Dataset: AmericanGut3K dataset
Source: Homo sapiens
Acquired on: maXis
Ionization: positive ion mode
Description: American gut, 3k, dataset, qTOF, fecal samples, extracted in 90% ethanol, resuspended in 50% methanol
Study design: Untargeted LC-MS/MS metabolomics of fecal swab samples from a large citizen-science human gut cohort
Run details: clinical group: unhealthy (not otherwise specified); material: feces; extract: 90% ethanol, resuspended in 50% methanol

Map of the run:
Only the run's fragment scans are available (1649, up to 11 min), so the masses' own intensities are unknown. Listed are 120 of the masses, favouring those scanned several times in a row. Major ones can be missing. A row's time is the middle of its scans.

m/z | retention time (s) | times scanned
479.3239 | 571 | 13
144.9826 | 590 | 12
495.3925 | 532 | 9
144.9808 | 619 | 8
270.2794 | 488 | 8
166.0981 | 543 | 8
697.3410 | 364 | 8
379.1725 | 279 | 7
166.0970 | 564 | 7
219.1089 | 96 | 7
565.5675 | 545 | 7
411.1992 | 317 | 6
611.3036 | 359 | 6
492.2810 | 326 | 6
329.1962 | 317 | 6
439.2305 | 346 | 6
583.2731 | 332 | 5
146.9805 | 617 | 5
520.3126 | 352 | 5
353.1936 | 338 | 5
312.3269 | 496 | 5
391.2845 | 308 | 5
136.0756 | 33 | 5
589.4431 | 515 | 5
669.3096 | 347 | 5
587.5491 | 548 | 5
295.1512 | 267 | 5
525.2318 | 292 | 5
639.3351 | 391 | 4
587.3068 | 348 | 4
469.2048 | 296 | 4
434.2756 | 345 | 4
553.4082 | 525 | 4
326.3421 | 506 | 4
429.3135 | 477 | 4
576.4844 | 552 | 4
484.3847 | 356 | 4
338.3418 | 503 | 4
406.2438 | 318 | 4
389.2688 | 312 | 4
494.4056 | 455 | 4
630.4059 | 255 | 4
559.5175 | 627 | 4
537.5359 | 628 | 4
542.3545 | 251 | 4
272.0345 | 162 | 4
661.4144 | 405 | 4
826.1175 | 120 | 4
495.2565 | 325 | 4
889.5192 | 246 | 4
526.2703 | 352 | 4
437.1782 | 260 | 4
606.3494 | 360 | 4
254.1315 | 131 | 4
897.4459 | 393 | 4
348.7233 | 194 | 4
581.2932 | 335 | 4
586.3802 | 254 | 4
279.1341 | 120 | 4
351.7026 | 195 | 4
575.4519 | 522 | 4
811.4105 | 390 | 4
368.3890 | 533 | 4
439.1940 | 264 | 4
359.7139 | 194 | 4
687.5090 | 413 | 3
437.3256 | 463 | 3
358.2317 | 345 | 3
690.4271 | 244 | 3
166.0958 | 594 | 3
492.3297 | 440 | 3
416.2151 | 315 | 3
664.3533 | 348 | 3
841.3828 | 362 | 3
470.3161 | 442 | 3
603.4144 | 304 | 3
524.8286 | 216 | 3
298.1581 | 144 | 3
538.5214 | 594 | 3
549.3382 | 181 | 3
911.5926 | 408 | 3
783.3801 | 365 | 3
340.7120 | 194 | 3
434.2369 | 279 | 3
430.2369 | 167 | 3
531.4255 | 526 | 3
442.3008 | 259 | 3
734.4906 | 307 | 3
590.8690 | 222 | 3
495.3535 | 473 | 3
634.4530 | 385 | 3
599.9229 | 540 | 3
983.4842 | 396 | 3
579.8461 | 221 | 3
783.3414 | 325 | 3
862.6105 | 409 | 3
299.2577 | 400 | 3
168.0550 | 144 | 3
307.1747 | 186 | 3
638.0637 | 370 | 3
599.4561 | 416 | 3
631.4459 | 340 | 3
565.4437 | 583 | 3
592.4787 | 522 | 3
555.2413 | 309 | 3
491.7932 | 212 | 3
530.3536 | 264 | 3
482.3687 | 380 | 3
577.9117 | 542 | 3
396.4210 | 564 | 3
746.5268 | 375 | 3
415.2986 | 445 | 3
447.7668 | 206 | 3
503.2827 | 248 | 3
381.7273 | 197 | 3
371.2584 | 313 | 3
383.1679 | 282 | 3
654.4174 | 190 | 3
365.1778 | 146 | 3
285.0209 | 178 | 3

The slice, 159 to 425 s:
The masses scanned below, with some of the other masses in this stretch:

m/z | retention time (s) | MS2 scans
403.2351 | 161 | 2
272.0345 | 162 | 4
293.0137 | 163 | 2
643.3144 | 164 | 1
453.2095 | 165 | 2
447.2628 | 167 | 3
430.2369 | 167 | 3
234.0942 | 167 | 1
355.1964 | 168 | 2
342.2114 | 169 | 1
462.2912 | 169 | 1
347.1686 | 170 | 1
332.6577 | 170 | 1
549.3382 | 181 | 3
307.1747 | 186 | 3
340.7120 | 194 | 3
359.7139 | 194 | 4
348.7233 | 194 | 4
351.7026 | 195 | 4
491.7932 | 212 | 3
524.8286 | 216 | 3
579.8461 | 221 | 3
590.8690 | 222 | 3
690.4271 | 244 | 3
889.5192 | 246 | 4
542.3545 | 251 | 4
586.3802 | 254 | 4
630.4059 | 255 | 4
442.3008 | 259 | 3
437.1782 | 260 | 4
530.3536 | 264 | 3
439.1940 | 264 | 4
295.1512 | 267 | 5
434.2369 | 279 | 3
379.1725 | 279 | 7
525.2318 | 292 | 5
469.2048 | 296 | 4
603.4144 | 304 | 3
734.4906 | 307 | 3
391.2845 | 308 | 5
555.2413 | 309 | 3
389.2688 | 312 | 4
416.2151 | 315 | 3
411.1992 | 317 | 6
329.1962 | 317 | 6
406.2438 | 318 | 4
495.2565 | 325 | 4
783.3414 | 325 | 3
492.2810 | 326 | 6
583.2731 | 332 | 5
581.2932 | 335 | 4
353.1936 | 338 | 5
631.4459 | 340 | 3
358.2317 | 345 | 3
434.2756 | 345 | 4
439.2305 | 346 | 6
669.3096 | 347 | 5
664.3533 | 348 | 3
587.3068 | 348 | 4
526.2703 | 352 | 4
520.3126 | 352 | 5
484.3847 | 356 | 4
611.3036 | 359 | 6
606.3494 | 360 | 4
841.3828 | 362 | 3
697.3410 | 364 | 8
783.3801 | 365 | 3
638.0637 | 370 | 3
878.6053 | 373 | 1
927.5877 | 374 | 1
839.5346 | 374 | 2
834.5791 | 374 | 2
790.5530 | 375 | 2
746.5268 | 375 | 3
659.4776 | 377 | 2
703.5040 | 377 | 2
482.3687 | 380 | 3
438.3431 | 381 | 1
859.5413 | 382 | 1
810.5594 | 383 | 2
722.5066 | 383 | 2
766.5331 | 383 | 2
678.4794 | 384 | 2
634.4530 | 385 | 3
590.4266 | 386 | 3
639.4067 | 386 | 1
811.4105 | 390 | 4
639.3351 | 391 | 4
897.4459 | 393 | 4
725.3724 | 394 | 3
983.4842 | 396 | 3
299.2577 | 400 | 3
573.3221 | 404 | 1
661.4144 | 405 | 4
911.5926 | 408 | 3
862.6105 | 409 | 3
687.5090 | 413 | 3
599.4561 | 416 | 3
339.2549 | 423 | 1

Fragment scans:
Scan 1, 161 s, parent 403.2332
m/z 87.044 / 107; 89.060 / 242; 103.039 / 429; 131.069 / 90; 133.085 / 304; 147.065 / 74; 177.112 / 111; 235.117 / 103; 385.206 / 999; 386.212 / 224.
Likely magnesium adduct ion: MgC14H36N4O6Na+.

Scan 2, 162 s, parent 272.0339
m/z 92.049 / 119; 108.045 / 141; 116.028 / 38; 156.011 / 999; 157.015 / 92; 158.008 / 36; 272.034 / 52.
[M+H]+ of C9H10N4O2S2; best candidate, uncertain: sulfamethizole, Cc1nnc(NS(=O)(=O)c2ccc(N)cc2)s1. The selected precursor is its M+1 isotope peak.

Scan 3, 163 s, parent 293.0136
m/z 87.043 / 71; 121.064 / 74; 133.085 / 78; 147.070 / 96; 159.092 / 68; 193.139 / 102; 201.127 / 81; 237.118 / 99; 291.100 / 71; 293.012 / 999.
Best ion formula, uncertain: C9H10N4NaO2S2+. This ion alone may not settle the call.

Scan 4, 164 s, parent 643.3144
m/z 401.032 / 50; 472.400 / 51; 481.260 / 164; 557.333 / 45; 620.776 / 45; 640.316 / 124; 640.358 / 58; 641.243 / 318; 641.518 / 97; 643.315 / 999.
Best ion formula, uncertain: C26H52NaO16+. This scan alone may not settle the call.

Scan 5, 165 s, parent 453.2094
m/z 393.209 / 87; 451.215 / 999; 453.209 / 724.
Best ion formula, uncertain: C24H31F2O6+. This scan alone may not settle the call. Much of the strong signal is not assigned to this ion.

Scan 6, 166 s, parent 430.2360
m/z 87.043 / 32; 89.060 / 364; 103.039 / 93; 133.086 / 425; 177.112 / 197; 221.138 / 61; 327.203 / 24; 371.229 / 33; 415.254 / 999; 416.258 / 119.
By mass alone: 103.039 C4H7O3+, 89.060 C4H9O2+.

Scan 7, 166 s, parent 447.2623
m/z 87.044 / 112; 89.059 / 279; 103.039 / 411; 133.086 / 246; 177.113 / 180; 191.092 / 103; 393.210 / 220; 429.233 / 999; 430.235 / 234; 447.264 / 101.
By mass alone: 103.039 C4H7O3+, 89.059 C4H9O2+, 87.044 C4H7O2+.

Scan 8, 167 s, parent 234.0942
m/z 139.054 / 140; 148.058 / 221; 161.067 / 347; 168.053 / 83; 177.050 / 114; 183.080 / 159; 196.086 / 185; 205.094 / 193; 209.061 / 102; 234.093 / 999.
No annotation.

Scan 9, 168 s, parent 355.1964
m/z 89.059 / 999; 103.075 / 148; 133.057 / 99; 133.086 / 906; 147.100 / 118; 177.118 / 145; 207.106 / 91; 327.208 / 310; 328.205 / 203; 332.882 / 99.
Best ion formula, uncertain: C15H31O9+.
Peak assignments: m/z 89.059 C4H9O2+; m/z 103.075 C5H11O2+
Possible structures for C15H30O9 [M+H]+ (probability): O=C(O)CCOCCOCCOCCOCCOCCOCCO, p=37%; COC(=O)COCCOCCOCCOCCOCCOCCO, p=3%; something else, p=60%

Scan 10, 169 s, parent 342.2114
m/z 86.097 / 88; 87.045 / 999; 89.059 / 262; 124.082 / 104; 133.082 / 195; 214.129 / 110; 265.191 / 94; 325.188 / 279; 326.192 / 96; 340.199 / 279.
[M+NH4]+ of C14H28O8; best candidate, uncertain: CCOC(=O)COCCOCCOCCOCCOCCO. Likely class: Carboxylic acids and derivatives. This scan alone may not settle the call.
Peak assignments: m/z 87.045 C4H7O2+; m/z 89.059 C4H9O2+
Possible structures for C14H28O8 [M+NH4]+ (probability): CCOC(=O)COCCOCCOCCOCCOCCO, p=53%; something else, p=47%

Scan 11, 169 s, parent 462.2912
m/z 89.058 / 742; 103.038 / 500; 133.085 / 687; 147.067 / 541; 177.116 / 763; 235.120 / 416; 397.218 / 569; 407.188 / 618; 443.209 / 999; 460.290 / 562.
Best ion formula, uncertain: C19H44NO11+. This scan alone may not settle the call. Much of the strong signal is not assigned to this ion.

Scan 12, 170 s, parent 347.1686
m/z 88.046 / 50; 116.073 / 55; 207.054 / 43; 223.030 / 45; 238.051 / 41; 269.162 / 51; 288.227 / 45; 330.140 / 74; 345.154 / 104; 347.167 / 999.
Appears at about the same time as scan 10, and together they fit one molecule, C14H28O8, as [M+NH4]+ there and [M+Na]+ here. So this ion is probably C14H28NaO8+.

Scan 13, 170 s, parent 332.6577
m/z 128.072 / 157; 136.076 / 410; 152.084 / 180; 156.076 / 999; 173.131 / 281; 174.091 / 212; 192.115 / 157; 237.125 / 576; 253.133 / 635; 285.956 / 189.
No confident match or formula.

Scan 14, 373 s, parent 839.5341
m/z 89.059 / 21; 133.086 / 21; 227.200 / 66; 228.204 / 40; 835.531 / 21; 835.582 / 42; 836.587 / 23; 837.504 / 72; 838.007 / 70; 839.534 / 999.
Best ion formula, uncertain: C40H80NaO16+.

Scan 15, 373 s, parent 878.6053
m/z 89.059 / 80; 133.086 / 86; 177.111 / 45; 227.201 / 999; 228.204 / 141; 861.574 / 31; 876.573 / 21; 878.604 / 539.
Likely CCCCCCCCCCCC(=O)OCCOCCOCCOCCOCCOCCOCCOCCOCCOCCOCCOCCOCCOCCOCCO or a close isomer (C42H84O17, [M+NH4]+). Likely class: Fatty Acyls.
Peak assignments: m/z 89.059 C4H9O2+; m/z 227.201 C14H27O2+; m/z 878.604 C42H88NO17+ precursor

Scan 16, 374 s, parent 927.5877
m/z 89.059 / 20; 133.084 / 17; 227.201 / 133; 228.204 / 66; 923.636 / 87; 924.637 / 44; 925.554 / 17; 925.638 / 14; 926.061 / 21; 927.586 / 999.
Best ion formula, uncertain: C44H88NaO18+. This scan alone may not settle the call.

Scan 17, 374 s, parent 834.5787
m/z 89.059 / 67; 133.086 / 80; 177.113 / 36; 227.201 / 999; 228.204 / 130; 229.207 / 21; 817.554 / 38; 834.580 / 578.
Likely CCCCCCCCCCCC(=O)OCCOCCOCCOCCOCCOCCOCCOCCOCCOCCOCCOCCOCCOCCO or a close isomer (C40H80O16, [M+NH4]+). Likely class: Fatty Acyls.
Peak assignments: m/z 89.059 C4H9O2+; m/z 227.201 C14H27O2+; m/z 834.580 C40H84NO16+ precursor

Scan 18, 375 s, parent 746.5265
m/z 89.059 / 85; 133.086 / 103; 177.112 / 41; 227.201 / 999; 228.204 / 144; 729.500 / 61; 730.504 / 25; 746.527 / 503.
Likely CCCCCCCCCCCC(=O)OCCOCCOCCOCCOCCOCCOCCOCCOCCOCCOCCOCCO or a close isomer (C36H72O14, [M+NH4]+). Likely class: Fatty Acyls.
Peak assignments: m/z 89.059 C4H9O2+; m/z 227.201 C14H27O2+; m/z 729.500 C36H73O14+ loss of NH3; m/z 746.527 C36H76NO14+ precursor

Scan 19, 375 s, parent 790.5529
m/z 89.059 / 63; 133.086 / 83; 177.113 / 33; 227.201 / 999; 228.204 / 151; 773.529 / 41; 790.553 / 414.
Likely CCCCCCCCCCCC(=O)OCCOCCOCCOCCOCCOCCOCCOCCOCCOCCOCCOCCOCCO or a close isomer (C38H76O15, [M+NH4]+). Likely class: Fatty Acyls.
Peak assignments: m/z 89.059 C4H9O2+; m/z 227.201 C14H27O2+; m/z 773.529 C38H77O15+ loss of NH3; m/z 790.553 C38H80NO15+ precursor

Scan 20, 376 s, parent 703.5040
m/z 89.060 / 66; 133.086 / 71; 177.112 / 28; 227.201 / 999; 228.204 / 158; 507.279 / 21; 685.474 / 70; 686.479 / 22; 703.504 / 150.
Best ion formula, uncertain: C34H72NO13+. The selected precursor is its M+1 isotope peak.

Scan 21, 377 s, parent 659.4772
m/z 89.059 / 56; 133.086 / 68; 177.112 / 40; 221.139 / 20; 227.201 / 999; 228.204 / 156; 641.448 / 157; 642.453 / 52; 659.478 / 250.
By mass alone: 89.059 C4H9O2+.

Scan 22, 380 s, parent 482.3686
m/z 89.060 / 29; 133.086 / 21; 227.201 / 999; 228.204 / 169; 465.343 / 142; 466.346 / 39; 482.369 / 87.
Likely CCCCCCCCCCCC(=O)OCCOCCOCCOCCOCCOCCO or a close isomer (C24H48O8, [M+NH4]+). Likely class: Fatty Acyls.
Peak assignments: m/z 227.201 C14H27O2+; m/z 465.343 C24H49O8+ loss of NH3; m/z 482.369 C24H52NO8+ precursor

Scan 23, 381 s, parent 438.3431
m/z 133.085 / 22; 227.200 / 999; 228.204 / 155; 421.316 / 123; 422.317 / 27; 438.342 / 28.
Likely CCCCCCCCCCCC(=O)OCCOCCOCCOCCOCCO or a close isomer (C22H44O7, [M+NH4]+). Likely class: Fatty Acyls.
Peak assignments: m/z 227.200 C14H27O2+; m/z 421.316 C22H45O7+ loss of NH3; m/z 438.342 C22H48NO7+ precursor

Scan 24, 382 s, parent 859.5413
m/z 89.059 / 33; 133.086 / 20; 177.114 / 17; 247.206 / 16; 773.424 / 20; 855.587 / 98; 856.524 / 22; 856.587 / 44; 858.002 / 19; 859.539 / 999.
Best ion formula, uncertain: C43H80NaO15+. This ion alone may not settle the call.

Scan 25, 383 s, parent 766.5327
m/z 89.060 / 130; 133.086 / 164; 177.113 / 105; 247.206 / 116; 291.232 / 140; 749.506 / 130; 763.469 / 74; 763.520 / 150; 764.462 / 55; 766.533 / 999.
Best ion formula, uncertain: C39H76NO13+.
Peak assignments: m/z 89.060 C4H9O2+; m/z 247.206 C17H27O+; m/z 291.232 C19H31O2+; m/z 749.506 C39H73O13+ loss of NH3; m/z 766.533 C39H76NO13+ precursor
Possible structures for C39H72O13 [M+NH4]+ (probability): CCCCCCCCCc1ccc(OCCOCCOCCOCCOCCOCCOCCOCCOCCOCCOCCOCCO)cc1, p=48%; something else, p=52%

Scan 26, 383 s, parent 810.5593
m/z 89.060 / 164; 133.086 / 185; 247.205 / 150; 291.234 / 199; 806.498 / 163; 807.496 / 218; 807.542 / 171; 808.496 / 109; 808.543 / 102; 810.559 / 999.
Best ion formula, uncertain: C41H80NO14+.

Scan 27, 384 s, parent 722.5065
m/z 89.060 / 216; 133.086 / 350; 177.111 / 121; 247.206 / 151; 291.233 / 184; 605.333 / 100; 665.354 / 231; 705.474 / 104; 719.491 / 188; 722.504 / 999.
[M+NH4]+ of C37H68O12; best candidate, uncertain: CCCCCCCCCc1ccc(OCCOCCOCCOCCOCCOCCOCCOCCOCCOCCOCCO)cc1.
Peak assignments: m/z 89.060 C4H9O2+; m/z 247.206 C17H27O+; m/z 705.474 C37H69O12+ loss of NH3; m/z 722.504 C37H72NO12+ precursor
Possible structures for C37H68O12 [M+NH4]+ (probability): CCCCCCCCCc1ccc(OCCOCCOCCOCCOCCOCCOCCOCCOCCOCCOCCO)cc1, p=65%; something else, p=35%

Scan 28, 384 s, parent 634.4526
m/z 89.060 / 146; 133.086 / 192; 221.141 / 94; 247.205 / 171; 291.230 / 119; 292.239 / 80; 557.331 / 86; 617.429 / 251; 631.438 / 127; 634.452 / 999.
Composition C33H64NO10+; not identified further. This scan alone may not settle the call.

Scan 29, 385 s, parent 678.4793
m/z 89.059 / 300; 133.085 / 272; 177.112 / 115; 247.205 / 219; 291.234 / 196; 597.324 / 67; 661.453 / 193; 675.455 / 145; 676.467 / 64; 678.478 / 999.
Ion C35H68NO11+, likely [M+NH4]+ of C35H64O11; structure open.
Peak assignments: m/z 89.059 C4H9O2+; m/z 247.205 C17H27O+; m/z 661.453 C35H65O11+ loss of NH3; m/z 678.478 C35H68NO11+ precursor
Possible structures for C35H64O11 [M+NH4]+ (probability): CCCCCCCCCc1ccc(OCCOCCOCCOCCOCCOCCOCCOCCOCCOCCO)cc1, p=27%; CCCCCCC(C)(C)c1ccc(OCCOCCOCCOCCOCCOCCOCCOCCOCCOCCO)cc1, p=16%; CC(C)CC(C)CC(C)c1ccc(OCCOCCOCCOCCOCCOCCOCCOCCOCCOCCO)cc1, p=4%; something else, p=53%

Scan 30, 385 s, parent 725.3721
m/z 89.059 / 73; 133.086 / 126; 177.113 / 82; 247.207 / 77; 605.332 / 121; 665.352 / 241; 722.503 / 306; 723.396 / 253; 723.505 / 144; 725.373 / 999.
Best ion formula, uncertain: C35H58NaO14+. This scan alone may not settle the call.

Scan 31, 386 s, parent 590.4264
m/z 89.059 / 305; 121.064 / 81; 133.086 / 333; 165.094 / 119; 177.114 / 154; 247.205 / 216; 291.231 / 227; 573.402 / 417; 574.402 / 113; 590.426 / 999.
Best ion formula, uncertain: C31H60NO9+.
Peak assignments: m/z 121.064 C8H9O+; m/z 247.205 C17H27O+; m/z 291.231 C19H31O2+; m/z 573.402 C31H57O9+ loss of NH3; m/z 590.426 C31H60NO9+ precursor

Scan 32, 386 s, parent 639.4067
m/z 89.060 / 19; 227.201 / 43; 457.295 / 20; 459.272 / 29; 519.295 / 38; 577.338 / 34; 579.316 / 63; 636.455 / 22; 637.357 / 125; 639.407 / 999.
Composition C33H60NaO10+; not identified further. This ion alone may not settle the call.

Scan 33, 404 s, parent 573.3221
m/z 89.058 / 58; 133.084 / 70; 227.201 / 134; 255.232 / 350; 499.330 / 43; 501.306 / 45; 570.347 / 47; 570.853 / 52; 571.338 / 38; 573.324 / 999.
No confident match or formula.

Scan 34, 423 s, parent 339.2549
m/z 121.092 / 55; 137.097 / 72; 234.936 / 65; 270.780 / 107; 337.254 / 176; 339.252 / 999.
Best ion formula, uncertain: C20H35O4+. This scan alone may not settle the call.

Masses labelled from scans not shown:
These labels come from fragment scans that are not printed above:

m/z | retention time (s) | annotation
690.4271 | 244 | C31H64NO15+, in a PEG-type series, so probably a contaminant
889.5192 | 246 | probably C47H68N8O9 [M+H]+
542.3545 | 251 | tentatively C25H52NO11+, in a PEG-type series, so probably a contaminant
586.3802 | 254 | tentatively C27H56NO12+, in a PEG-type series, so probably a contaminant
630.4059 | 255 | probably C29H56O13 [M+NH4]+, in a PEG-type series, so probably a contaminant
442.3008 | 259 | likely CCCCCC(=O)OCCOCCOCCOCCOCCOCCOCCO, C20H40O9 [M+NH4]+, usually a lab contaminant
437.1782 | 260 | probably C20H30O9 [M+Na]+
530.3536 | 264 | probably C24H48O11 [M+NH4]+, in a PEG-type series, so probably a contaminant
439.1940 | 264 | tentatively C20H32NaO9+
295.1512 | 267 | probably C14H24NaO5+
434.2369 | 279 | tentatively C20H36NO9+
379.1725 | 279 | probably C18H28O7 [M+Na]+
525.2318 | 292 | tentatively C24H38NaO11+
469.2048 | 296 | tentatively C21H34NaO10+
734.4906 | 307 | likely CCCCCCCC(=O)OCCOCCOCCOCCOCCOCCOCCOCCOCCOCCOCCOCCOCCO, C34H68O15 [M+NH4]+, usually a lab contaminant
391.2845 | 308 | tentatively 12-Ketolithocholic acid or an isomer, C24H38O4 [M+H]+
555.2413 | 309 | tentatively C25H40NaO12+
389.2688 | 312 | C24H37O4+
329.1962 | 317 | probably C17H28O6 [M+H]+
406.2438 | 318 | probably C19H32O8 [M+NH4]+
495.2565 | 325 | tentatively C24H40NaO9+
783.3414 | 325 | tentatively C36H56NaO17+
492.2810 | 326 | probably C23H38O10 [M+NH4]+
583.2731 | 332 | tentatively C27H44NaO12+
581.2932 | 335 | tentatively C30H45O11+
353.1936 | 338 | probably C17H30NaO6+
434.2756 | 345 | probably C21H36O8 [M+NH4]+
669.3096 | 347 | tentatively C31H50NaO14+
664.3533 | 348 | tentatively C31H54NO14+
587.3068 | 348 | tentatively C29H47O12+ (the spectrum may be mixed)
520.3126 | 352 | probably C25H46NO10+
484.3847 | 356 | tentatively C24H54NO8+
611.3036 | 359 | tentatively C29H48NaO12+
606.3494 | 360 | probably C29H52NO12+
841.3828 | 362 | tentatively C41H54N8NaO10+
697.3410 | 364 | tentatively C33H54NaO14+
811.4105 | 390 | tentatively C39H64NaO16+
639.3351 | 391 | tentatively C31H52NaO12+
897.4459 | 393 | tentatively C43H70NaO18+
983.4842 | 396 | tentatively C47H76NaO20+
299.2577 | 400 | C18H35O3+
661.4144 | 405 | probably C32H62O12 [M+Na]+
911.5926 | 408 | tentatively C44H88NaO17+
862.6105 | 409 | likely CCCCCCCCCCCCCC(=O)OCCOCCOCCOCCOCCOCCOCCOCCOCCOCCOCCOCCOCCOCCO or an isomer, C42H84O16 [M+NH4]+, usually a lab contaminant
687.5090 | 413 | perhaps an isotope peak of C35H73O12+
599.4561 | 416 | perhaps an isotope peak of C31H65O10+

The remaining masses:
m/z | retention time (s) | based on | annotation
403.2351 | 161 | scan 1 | probably a magnesium adduct ion
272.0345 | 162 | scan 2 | perhaps an isotope peak of C9H11N4O2S2+
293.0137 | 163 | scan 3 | tentatively C9H10N4NaO2S2+
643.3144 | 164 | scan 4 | tentatively C26H52NaO16+
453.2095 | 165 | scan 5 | tentatively C24H31F2O6+ (the spectrum may be mixed), in a PEG-type series, so probably a contaminant
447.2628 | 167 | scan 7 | no label
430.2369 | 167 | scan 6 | no label
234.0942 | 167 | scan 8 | no label
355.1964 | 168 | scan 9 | tentatively C15H31O9+
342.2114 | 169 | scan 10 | tentatively CCOC(=O)COCCOCCOCCOCCOCCO, C14H28O8 [M+NH4]+, usually a lab contaminant
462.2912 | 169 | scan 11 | tentatively C19H44NO11+ (the spectrum may be mixed)
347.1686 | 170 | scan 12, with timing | probably [M+Na]+ of the molecule that gives 342.2114 (tentatively CCOC(=O)COCCOCCOCCOCCOCCO), usually a lab contaminant
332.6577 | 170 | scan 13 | no label
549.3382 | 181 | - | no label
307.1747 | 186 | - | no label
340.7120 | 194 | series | likely an ethoxylated polymer, one of a series 44.026 Da apart in neutral mass
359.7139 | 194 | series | likely an ethoxylated polymer, one of a series 44.026 Da apart in neutral mass
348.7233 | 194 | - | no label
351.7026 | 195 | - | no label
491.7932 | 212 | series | likely an ethoxylated polymer, one of a series 44.026 Da apart in neutral mass
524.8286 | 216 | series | likely an ethoxylated polymer, one of a series 44.026 Da apart in neutral mass
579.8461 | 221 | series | likely an ethoxylated polymer, one of a series 44.026 Da apart in neutral mass
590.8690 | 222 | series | likely an ethoxylated polymer, one of a series 44.026 Da apart in neutral mass
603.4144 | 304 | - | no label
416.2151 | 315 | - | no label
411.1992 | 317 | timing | probably [M+Na]+ of the molecule that gives 406.2438 (C19H32O8)
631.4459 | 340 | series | likely an ethoxylated polymer, one of a series 44.026 Da apart in neutral mass
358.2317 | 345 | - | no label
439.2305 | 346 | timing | probably [M+Na]+ of the molecule that gives 434.2756 (C21H36O8)
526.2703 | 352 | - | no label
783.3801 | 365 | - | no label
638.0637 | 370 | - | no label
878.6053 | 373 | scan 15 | likely CCCCCCCCCCCC(=O)OCCOCCOCCOCCOCCOCCOCCOCCOCCOCCOCCOCCOCCOCCOCCO or an isomer, C42H84O17 [M+NH4]+, usually a lab contaminant
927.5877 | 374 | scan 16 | tentatively C44H88NaO18+
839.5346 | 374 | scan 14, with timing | probably [M+Na]+ of the molecule that gives 834.5791 (C40H80O16), usually a lab contaminant
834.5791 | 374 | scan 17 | likely CCCCCCCCCCCC(=O)OCCOCCOCCOCCOCCOCCOCCOCCOCCOCCOCCOCCOCCOCCO or an isomer, C40H80O16 [M+NH4]+, usually a lab contaminant
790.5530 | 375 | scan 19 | likely CCCCCCCCCCCC(=O)OCCOCCOCCOCCOCCOCCOCCOCCOCCOCCOCCOCCOCCO or an isomer, C38H76O15 [M+NH4]+, usually a lab contaminant
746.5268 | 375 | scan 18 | likely CCCCCCCCCCCC(=O)OCCOCCOCCOCCOCCOCCOCCOCCOCCOCCOCCOCCO or an isomer, C36H72O14 [M+NH4]+, usually a lab contaminant
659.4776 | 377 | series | likely an ethoxylated polymer, one of a series 44.026 Da apart in neutral mass
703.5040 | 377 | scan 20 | perhaps an isotope peak of C34H72NO13+, in a PEG-type series, so probably a contaminant
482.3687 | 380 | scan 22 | likely CCCCCCCCCCCC(=O)OCCOCCOCCOCCOCCOCCO or an isomer, C24H48O8 [M+NH4]+, usually a lab contaminant
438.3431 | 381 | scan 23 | likely CCCCCCCCCCCC(=O)OCCOCCOCCOCCOCCO or an isomer, C22H44O7 [M+NH4]+, usually a lab contaminant
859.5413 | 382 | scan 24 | tentatively C43H80NaO15+
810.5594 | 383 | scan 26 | tentatively C41H80NO14+, in a PEG-type series, so probably a contaminant
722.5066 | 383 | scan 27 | tentatively CCCCCCCCCc1ccc(OCCOCCOCCOCCOCCOCCOCCOCCOCCOCCOCCO)cc1, C37H68O12 [M+NH4]+, usually a lab contaminant
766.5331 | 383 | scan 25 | tentatively C39H76NO13+, in a PEG-type series, so probably a contaminant
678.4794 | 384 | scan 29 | probably C35H64O11 [M+NH4]+, in a PEG-type series, so probably a contaminant
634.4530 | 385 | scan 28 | probably C33H64NO10+, in a PEG-type series, so probably a contaminant
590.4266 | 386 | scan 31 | tentatively C31H60NO9+, in a PEG-type series, so probably a contaminant
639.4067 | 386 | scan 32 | probably C33H60NaO10+
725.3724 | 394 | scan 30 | tentatively C35H58NaO14+
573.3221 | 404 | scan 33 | no label
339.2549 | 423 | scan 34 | tentatively C20H35O4+

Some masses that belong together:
- At 169 s, 2 masses probably come from one molecule, tentatively CCOC(=O)COCCOCCOCCOCCOCCO (C14H28O8), usually a lab contaminant: 342.2114 [M+NH4]+ and 347.1686 [M+Na]+.
- At 318 s, 2 masses probably come from one molecule, C19H32O8: 406.2438 [M+NH4]+ and 411.1992 [M+Na]+.
- At 345 s, 2 masses probably come from one molecule, C21H36O8: 434.2756 [M+NH4]+ and 439.2305 [M+Na]+.
- At 374 s, 2 masses probably come from one molecule, likely CCCCCCCCCCCC(=O)OCCOCCOCCOCCOCCOCCOCCOCCOCCOCCOCCOCCOCCOCCO or an isomer (C40H80O16), usually a lab contaminant: 834.5791 [M+NH4]+ and 839.5346 [M+Na]+.